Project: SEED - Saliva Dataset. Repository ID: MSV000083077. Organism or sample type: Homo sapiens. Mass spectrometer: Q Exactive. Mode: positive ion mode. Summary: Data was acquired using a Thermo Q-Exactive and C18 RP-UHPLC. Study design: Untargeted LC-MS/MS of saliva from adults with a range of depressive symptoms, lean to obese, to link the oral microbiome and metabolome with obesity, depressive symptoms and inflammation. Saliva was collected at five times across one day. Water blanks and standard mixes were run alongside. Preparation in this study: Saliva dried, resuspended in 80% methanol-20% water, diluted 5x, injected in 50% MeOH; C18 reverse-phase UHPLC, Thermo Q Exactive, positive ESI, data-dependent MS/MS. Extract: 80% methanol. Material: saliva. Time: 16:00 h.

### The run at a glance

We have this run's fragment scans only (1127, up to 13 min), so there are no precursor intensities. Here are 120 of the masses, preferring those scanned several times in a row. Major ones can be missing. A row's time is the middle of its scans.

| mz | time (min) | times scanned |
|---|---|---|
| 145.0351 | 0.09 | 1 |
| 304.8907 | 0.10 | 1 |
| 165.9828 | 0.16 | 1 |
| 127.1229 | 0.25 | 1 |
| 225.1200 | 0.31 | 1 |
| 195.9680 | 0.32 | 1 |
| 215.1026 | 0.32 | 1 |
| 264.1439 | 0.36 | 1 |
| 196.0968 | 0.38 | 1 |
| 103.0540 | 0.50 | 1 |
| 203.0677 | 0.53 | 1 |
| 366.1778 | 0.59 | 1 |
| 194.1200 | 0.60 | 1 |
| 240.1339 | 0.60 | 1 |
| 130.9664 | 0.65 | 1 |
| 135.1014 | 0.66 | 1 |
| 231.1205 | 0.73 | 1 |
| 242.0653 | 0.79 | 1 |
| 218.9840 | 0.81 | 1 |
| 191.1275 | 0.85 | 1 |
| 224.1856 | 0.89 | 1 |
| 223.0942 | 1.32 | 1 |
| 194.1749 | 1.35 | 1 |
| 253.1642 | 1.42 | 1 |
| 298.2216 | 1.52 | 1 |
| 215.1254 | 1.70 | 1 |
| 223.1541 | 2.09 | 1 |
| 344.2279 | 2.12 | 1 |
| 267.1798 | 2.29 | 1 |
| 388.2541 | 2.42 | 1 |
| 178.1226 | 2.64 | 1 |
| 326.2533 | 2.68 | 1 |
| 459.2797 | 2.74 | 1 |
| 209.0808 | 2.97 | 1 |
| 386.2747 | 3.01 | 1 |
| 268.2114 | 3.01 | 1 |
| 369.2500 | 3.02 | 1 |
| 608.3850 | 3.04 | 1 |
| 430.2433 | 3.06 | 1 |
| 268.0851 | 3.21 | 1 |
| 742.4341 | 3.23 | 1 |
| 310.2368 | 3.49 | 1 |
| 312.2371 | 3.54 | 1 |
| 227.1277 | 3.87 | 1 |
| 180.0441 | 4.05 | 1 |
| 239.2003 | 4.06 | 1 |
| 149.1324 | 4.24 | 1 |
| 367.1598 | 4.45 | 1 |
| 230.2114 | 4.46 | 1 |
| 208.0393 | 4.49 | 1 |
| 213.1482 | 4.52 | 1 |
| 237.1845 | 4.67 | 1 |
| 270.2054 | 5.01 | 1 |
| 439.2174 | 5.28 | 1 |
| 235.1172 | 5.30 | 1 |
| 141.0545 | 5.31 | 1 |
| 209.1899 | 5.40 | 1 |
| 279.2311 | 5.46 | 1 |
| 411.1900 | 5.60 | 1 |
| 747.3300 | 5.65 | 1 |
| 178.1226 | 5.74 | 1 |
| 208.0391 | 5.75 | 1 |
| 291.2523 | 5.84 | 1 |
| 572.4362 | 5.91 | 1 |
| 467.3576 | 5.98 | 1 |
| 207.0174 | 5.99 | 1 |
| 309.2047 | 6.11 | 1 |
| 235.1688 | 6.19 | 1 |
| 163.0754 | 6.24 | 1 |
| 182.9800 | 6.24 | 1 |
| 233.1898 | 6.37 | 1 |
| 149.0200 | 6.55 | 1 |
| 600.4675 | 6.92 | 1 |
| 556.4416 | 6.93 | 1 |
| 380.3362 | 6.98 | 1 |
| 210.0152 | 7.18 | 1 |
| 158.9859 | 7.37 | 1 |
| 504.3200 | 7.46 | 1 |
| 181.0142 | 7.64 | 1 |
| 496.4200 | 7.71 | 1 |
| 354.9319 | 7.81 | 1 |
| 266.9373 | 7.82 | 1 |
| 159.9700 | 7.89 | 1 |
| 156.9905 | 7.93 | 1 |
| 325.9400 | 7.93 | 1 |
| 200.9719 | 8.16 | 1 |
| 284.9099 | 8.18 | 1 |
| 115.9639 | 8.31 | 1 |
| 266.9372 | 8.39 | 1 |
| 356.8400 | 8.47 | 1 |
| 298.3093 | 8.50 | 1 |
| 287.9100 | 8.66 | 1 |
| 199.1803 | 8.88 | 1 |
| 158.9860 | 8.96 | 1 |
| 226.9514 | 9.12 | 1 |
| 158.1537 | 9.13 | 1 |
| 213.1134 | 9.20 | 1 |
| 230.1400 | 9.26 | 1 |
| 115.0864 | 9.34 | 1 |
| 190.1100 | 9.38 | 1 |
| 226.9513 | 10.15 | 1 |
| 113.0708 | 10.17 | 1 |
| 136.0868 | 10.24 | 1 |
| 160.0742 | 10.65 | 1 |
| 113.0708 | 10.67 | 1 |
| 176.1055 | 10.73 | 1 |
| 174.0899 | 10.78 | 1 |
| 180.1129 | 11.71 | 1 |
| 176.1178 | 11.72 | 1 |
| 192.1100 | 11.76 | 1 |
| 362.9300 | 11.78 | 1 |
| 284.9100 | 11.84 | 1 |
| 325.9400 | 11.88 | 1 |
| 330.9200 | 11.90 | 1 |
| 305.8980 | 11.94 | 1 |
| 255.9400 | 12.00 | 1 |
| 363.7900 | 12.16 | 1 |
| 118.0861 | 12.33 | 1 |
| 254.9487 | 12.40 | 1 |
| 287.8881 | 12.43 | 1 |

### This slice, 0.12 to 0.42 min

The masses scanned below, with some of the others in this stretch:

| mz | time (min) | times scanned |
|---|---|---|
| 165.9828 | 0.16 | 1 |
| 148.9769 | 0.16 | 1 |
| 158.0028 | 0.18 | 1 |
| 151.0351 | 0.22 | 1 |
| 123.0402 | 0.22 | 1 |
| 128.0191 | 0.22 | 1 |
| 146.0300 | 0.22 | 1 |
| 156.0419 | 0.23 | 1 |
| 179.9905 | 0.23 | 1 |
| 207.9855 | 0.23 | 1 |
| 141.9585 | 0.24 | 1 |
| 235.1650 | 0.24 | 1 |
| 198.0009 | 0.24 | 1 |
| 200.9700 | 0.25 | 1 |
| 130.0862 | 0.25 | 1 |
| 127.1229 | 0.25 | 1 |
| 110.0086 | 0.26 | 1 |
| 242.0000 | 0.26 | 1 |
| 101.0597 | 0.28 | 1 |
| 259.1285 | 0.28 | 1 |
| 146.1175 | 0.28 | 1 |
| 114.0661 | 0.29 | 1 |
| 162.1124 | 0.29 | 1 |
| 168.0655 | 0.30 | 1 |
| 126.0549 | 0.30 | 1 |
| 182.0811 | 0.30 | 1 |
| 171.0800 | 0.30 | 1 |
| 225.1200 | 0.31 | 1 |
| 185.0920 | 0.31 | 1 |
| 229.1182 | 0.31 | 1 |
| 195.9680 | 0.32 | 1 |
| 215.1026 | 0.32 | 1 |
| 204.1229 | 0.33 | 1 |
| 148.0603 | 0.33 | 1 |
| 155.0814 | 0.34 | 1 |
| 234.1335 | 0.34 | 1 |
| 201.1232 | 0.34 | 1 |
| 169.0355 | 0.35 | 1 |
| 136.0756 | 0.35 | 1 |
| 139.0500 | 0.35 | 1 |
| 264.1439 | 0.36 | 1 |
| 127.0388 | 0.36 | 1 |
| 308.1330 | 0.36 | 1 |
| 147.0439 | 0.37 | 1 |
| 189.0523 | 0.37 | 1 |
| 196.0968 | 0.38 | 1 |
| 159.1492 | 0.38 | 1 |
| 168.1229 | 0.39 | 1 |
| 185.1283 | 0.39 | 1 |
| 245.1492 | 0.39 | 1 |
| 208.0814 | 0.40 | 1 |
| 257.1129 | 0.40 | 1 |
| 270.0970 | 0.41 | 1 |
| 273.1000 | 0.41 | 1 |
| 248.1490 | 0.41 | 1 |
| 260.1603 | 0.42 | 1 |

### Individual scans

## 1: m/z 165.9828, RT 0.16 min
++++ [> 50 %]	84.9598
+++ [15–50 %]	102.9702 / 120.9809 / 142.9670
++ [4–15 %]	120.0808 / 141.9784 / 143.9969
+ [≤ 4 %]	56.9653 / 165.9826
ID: Likely inorganic or metal-containing ion. Estimated probability 0.80.

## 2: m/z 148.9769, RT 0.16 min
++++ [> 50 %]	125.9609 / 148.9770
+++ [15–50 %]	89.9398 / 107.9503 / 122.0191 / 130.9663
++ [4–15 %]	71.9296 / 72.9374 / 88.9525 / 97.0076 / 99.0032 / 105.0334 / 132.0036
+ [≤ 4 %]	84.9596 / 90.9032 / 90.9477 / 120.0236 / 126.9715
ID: Probably not a sample metabolite as such: iron adduct ion, FeC2H7NO3+. Estimated probability 0.97.

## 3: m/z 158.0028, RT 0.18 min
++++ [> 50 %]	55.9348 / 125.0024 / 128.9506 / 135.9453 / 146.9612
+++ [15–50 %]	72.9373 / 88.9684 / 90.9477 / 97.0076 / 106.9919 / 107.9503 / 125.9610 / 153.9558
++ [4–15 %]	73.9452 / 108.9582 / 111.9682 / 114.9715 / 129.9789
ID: Likely inorganic or metal-containing ion. Estimated probability 0.80.

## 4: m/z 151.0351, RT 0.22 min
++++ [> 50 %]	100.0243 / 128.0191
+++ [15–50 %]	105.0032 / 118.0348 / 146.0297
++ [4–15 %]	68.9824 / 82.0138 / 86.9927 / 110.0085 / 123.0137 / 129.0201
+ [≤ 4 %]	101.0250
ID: Probably not a sample metabolite as such: magnesium adduct ion, MgC5H7N2O2+. Estimated probability 0.79.

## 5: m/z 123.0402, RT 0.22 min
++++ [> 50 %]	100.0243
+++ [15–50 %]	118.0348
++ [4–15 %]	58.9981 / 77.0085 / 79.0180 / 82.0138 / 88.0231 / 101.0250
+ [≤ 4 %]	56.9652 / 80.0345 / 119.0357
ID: Probably not a sample metabolite as such: magnesium adduct ion, MgC4H7N2O+. Estimated probability 0.92.

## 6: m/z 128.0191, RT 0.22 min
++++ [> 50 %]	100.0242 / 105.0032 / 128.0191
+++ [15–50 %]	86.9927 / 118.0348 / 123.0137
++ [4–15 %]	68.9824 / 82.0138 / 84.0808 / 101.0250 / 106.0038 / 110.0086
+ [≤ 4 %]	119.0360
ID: Probably not a sample metabolite as such: magnesium adduct ion, MgC3H6NO3+. Estimated probability 0.73.

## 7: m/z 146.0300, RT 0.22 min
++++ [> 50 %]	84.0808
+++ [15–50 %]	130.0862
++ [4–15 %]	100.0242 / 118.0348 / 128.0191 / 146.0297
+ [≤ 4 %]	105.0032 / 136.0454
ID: Probably not a sample metabolite as such: magnesium adduct ion, MgC3H8NO4+. Estimated probability 0.67.

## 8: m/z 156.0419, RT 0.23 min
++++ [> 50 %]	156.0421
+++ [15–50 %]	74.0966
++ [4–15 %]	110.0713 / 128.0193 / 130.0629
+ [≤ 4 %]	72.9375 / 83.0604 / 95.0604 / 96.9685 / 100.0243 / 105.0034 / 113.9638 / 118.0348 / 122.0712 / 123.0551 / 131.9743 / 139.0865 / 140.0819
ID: Likely inorganic or metal-containing ion. This scan alone may not settle the call. Estimated probability 0.78.

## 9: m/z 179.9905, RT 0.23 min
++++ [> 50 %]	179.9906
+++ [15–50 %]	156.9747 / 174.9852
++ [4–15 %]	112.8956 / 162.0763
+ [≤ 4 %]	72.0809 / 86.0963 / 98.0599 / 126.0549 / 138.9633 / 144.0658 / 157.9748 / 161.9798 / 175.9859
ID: Likely inorganic or metal-containing ion. Estimated probability 0.80.

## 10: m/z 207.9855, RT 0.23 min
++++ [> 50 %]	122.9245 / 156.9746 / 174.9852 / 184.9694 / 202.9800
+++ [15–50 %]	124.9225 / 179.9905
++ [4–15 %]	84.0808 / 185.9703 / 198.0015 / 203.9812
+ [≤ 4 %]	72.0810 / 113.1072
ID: Likely inorganic or metal-containing ion. Estimated probability 0.80.

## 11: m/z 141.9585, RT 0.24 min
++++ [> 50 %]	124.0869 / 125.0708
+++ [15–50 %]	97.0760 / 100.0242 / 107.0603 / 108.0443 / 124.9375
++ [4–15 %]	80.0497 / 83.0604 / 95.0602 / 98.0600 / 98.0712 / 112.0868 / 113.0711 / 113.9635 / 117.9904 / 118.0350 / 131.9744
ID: Probably not a sample metabolite as such: iron adduct ion, FeC3H4NO2+. This scan alone may not settle the call. Estimated probability 0.95.

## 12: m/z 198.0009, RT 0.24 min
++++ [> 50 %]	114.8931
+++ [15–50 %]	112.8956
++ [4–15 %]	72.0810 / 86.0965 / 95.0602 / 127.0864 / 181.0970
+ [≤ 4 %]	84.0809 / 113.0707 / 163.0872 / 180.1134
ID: No confident formula. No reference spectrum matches.

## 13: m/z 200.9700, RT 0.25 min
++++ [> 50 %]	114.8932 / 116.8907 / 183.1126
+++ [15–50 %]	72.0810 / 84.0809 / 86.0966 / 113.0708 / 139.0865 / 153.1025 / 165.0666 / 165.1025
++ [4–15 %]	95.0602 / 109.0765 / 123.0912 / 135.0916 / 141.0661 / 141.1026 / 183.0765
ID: Likely inorganic or metal-containing ion. This scan alone may not settle the call. Estimated probability 0.78.

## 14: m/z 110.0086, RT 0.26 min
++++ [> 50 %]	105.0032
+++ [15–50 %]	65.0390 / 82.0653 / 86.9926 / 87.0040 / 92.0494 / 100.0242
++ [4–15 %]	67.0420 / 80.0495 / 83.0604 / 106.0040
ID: Probably not a sample metabolite as such: magnesium adduct ion, MgC3H4NO2+. Estimated probability 0.96.

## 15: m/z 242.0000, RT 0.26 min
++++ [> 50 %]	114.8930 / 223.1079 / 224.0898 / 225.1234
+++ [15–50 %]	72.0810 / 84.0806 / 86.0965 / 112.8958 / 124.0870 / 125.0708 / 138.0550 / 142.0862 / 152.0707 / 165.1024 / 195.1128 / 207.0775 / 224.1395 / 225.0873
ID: Likely inorganic or metal-containing ion. This scan alone may not settle the call. Estimated probability 0.78.

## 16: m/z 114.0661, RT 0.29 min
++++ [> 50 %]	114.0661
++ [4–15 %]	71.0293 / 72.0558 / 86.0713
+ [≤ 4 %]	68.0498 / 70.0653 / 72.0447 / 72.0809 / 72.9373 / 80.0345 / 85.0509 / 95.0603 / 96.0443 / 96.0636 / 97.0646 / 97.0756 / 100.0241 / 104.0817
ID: Likely formula C4H7N3O ([M+H]+, ion C4H8N3O+).

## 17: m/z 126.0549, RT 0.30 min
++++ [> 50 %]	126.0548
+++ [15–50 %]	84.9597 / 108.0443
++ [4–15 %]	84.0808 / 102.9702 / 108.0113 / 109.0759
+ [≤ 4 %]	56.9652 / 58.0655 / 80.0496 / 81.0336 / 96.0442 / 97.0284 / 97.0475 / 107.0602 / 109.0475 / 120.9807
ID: Likely formula C6H7NO2 ([M+H]+, ion C6H8NO2+).

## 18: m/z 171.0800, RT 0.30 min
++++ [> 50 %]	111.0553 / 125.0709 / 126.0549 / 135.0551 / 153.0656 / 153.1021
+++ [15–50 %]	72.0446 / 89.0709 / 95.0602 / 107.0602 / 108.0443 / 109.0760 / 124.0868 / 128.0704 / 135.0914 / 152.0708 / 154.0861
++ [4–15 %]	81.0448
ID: No confident formula. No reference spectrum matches.

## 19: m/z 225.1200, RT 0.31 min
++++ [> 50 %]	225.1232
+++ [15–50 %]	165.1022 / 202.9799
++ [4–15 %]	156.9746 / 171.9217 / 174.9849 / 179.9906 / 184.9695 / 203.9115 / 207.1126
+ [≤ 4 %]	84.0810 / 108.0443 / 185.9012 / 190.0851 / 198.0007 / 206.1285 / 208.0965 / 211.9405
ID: Low-mass fragments fit 84.0810 C5H10N+. No confident formula. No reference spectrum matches.

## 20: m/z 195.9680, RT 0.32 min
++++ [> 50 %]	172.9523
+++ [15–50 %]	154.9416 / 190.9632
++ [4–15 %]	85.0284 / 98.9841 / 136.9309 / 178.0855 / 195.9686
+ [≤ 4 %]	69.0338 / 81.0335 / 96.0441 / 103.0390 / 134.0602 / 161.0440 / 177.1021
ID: Likely inorganic or metal-containing ion. This scan alone may not settle the call. Estimated probability 0.78.

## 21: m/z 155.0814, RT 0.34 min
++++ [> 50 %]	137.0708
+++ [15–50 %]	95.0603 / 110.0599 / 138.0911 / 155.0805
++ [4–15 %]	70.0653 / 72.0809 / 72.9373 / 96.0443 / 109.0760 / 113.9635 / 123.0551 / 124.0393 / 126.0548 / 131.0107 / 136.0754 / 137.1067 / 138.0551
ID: The ion is C7H11N2O2+. This scan alone may not settle the call. Estimated probability 0.98.
Assigned peaks:
  155.0805: C7H11N2O2+ precursor
  138.0551: C7H8NO2+ (loss of NH3)
  137.0708: C7H9N2O+ (loss of H2O)
  126.0548: C6H8NO2+ (loss of CH3N)
  124.0393: C6H6NO2+ (loss of CH5N)
  123.0551: C6H7N2O+ (loss of CH4O)
  110.0599: C6H8NO+ (loss of CH3NO)
  109.0760: C6H9N2+ (loss of CH2O2)
  96.0443: C5H6NO+ (loss of C2H5NO)
  95.0603: C5H7N2+ (loss of C2H4O2)
  72.0809: C4H10N+ (loss of C3HNO2)
  70.0653: C4H8N+ (loss of C3H3NO2)

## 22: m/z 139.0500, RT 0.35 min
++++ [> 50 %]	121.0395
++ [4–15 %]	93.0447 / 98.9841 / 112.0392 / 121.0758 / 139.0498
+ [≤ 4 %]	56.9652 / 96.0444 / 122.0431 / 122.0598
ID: The ion is C6H7N2O2+. Estimated probability 1.00. Likely class: Azoles.
Assigned peaks:
  139.0498: C6H7N2O2+ precursor
  121.0395: C6H5N2O+ (loss of H2O)
  112.0392: C5H6NO2+ (loss of HCN)
  93.0447: C5H5N2+ (loss of CH2O2)

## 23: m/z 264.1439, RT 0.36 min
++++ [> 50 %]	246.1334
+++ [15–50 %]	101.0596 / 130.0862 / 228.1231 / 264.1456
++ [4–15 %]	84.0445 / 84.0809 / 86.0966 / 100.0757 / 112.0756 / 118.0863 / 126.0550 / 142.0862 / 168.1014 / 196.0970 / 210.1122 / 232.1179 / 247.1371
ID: Likely formula C11H21NO6 ([M+H]+, ion C11H22NO6+). Estimated probability 0.95.
Assigned peaks:
  264.1456: C11H22NO6+ precursor
  246.1334: C11H20NO5+ (loss of H2O)
  232.1179: C10H18NO5+ (loss of CH4O)
  228.1231: C11H18NO4+ (loss of 2 H2O)
  210.1122: C11H16NO3+ (loss of 3 H2O)
  196.0970: C10H14NO3+
  168.1014: C9H14NO2+
  142.0862: C7H12NO2+
  130.0862: C6H12NO2+
  126.0550: C6H8NO2+
  118.0863: C5H12NO2+
  112.0756: C6H10NO+
  101.0596: C5H9O2+
  100.0757: C5H10NO+
  86.0966: C5H12N+
  84.0809: C5H10N+
  84.0445: C4H6NO+

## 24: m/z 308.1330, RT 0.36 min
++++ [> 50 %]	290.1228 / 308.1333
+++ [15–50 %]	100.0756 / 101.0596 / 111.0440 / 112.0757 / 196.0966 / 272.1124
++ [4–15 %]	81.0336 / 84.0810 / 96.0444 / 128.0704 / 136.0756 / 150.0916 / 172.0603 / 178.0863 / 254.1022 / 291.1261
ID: Likely formula C12H21NO8 ([M+H]+, ion C12H22NO8+). This scan alone may not settle the call. Estimated probability 0.73.
Assigned peaks:
  308.1333: C12H22NO8+ precursor
  290.1228: C12H20NO7+ (loss of H2O)
  272.1124: C12H18NO6+ (loss of 2 H2O)
  254.1022: C12H16NO5+ (loss of 3 H2O)
  196.0966: C10H14NO3+
  178.0863: C10H12NO2+
  172.0603: C7H10NO4+
  150.0916: C9H12NO+
  136.0756: C8H10NO+
  128.0704: C6H10NO2+
  112.0757: C6H10NO+
  111.0440: C6H7O2+
  101.0596: C5H9O2+
  100.0756: C5H10NO+
  96.0444: C5H6NO+
  84.0810: C5H10N+
  81.0336: C5H5O+

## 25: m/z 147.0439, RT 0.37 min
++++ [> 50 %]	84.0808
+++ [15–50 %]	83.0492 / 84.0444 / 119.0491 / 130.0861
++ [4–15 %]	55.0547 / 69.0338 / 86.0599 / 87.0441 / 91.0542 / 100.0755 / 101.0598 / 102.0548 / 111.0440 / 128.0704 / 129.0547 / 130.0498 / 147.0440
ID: Precursor loses CO to 119.0491. Low-mass fragments fit 91.0542 C7H7+, 84.0808 C5H10N+, 84.0444 C4H6NO+, 83.0492 C5H7O+, 69.0338 C4H5O+, 55.0547 C4H7+. No confident formula. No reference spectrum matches.

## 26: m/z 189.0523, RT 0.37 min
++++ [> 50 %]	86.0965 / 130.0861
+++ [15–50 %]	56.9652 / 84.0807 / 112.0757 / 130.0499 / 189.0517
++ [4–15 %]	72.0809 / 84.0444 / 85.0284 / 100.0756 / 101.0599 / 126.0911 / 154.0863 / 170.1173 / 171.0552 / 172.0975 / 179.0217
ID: Low-mass fragments fit 130.0499 C5H8NO3+, 112.0757 C6H10NO+, 101.0599 C5H9O2+, 100.0756 C5H10NO+, 85.0284 C4H5O2+, 84.0807 C5H10N+, 84.0444 C4H6NO+, 72.0809 C4H10N+. No confident formula. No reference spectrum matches.

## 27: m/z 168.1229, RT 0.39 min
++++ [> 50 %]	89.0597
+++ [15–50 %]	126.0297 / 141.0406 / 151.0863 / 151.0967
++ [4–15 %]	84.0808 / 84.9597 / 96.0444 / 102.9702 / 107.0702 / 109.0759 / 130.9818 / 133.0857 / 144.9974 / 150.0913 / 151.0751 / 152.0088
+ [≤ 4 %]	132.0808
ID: [M+NH4]+ of C6H14O4; best candidate, uncertain: Triethylene glycol, OCCOCCOCCO. Estimated probability 0.53.
Assigned peaks:
  151.0967: C6H15O4+ (loss of NH3)
  133.0857: C6H13O3+ (loss of H2O + NH3)
  107.0702: C4H11O3+ (loss of C2H7NO)
  89.0597: C4H9O2+
Possible structures for C6H14O4 [M+NH4]+ (probability):
  Triethylene glycol, OCCOCCOCCO 0.53
  1-[1-(1-hydroxyethoxy)ethoxy]ethanol, CC(O)OC(C)OC(C)O 0.03
  something else 0.44

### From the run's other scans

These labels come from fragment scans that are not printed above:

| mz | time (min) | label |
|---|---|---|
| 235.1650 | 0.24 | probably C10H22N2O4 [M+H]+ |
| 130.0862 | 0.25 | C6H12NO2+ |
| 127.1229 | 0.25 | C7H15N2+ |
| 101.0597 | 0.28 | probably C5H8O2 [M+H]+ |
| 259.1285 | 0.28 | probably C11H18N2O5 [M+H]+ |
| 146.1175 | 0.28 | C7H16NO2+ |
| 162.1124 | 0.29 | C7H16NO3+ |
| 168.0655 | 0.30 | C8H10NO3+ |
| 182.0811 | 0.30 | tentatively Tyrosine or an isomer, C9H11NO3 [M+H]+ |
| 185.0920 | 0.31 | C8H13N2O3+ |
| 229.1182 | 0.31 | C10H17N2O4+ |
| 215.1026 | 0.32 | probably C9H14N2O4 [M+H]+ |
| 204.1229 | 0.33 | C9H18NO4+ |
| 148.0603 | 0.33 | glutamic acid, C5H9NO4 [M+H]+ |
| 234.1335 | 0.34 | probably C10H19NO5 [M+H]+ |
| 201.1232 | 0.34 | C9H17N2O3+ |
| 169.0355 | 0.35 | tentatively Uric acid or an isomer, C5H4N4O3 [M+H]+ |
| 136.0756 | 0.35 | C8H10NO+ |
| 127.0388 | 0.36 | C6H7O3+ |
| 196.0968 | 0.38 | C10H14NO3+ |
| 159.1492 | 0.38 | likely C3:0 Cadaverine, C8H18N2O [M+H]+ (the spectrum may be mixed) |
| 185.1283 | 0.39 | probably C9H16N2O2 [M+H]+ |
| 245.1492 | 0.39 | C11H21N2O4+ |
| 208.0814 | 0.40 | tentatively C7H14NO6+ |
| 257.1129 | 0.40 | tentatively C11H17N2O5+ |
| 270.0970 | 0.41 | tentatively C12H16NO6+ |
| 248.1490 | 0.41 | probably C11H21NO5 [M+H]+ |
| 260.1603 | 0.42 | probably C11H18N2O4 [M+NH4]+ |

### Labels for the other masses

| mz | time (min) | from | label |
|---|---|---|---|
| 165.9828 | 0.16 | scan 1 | probably an inorganic or metal-containing ion |
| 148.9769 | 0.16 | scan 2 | probably an iron adduct ion |
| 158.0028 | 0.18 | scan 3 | probably an inorganic or metal-containing ion |
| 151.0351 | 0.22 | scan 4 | probably a magnesium adduct ion |
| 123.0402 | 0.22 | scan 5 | probably a magnesium adduct ion |
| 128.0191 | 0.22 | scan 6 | probably a magnesium adduct ion |
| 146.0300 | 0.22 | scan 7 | probably a magnesium adduct ion |
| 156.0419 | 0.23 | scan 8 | probably an inorganic or metal-containing ion |
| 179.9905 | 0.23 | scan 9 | probably an inorganic or metal-containing ion |
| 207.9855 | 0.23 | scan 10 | probably an inorganic or metal-containing ion |
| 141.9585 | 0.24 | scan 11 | probably an iron adduct ion |
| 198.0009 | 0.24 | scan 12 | unknown |
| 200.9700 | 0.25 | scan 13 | probably an inorganic or metal-containing ion |
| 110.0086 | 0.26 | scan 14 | probably a magnesium adduct ion |
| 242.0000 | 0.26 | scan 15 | probably an inorganic or metal-containing ion |
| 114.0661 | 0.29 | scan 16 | probably C4H7N3O [M+H]+ |
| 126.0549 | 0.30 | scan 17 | probably C6H7NO2 [M+H]+ |
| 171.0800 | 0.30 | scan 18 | unknown |
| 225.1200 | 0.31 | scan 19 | unknown |
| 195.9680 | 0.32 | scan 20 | probably an inorganic or metal-containing ion |
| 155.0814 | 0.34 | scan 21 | probably C7H11N2O2+ |
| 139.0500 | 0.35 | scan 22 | C6H7N2O2+ |
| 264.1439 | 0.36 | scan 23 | probably C11H21NO6 [M+H]+ |
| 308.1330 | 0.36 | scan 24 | probably C12H21NO8 [M+H]+ |
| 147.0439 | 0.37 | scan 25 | unknown |
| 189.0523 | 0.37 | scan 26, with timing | probably [M+K]+ of the molecule that gives 168.1229 (tentatively Triethylene glycol), usually a lab contaminant |
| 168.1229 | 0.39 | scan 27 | tentatively Triethylene glycol, C6H14O4 [M+NH4]+, usually a lab contaminant |
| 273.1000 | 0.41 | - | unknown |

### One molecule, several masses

- At 0.39 min, 2 masses probably come from one molecule, tentatively Triethylene glycol (C6H14O4), usually a lab contaminant: 168.1229 [M+NH4]+ and 189.0523 [M+K]+.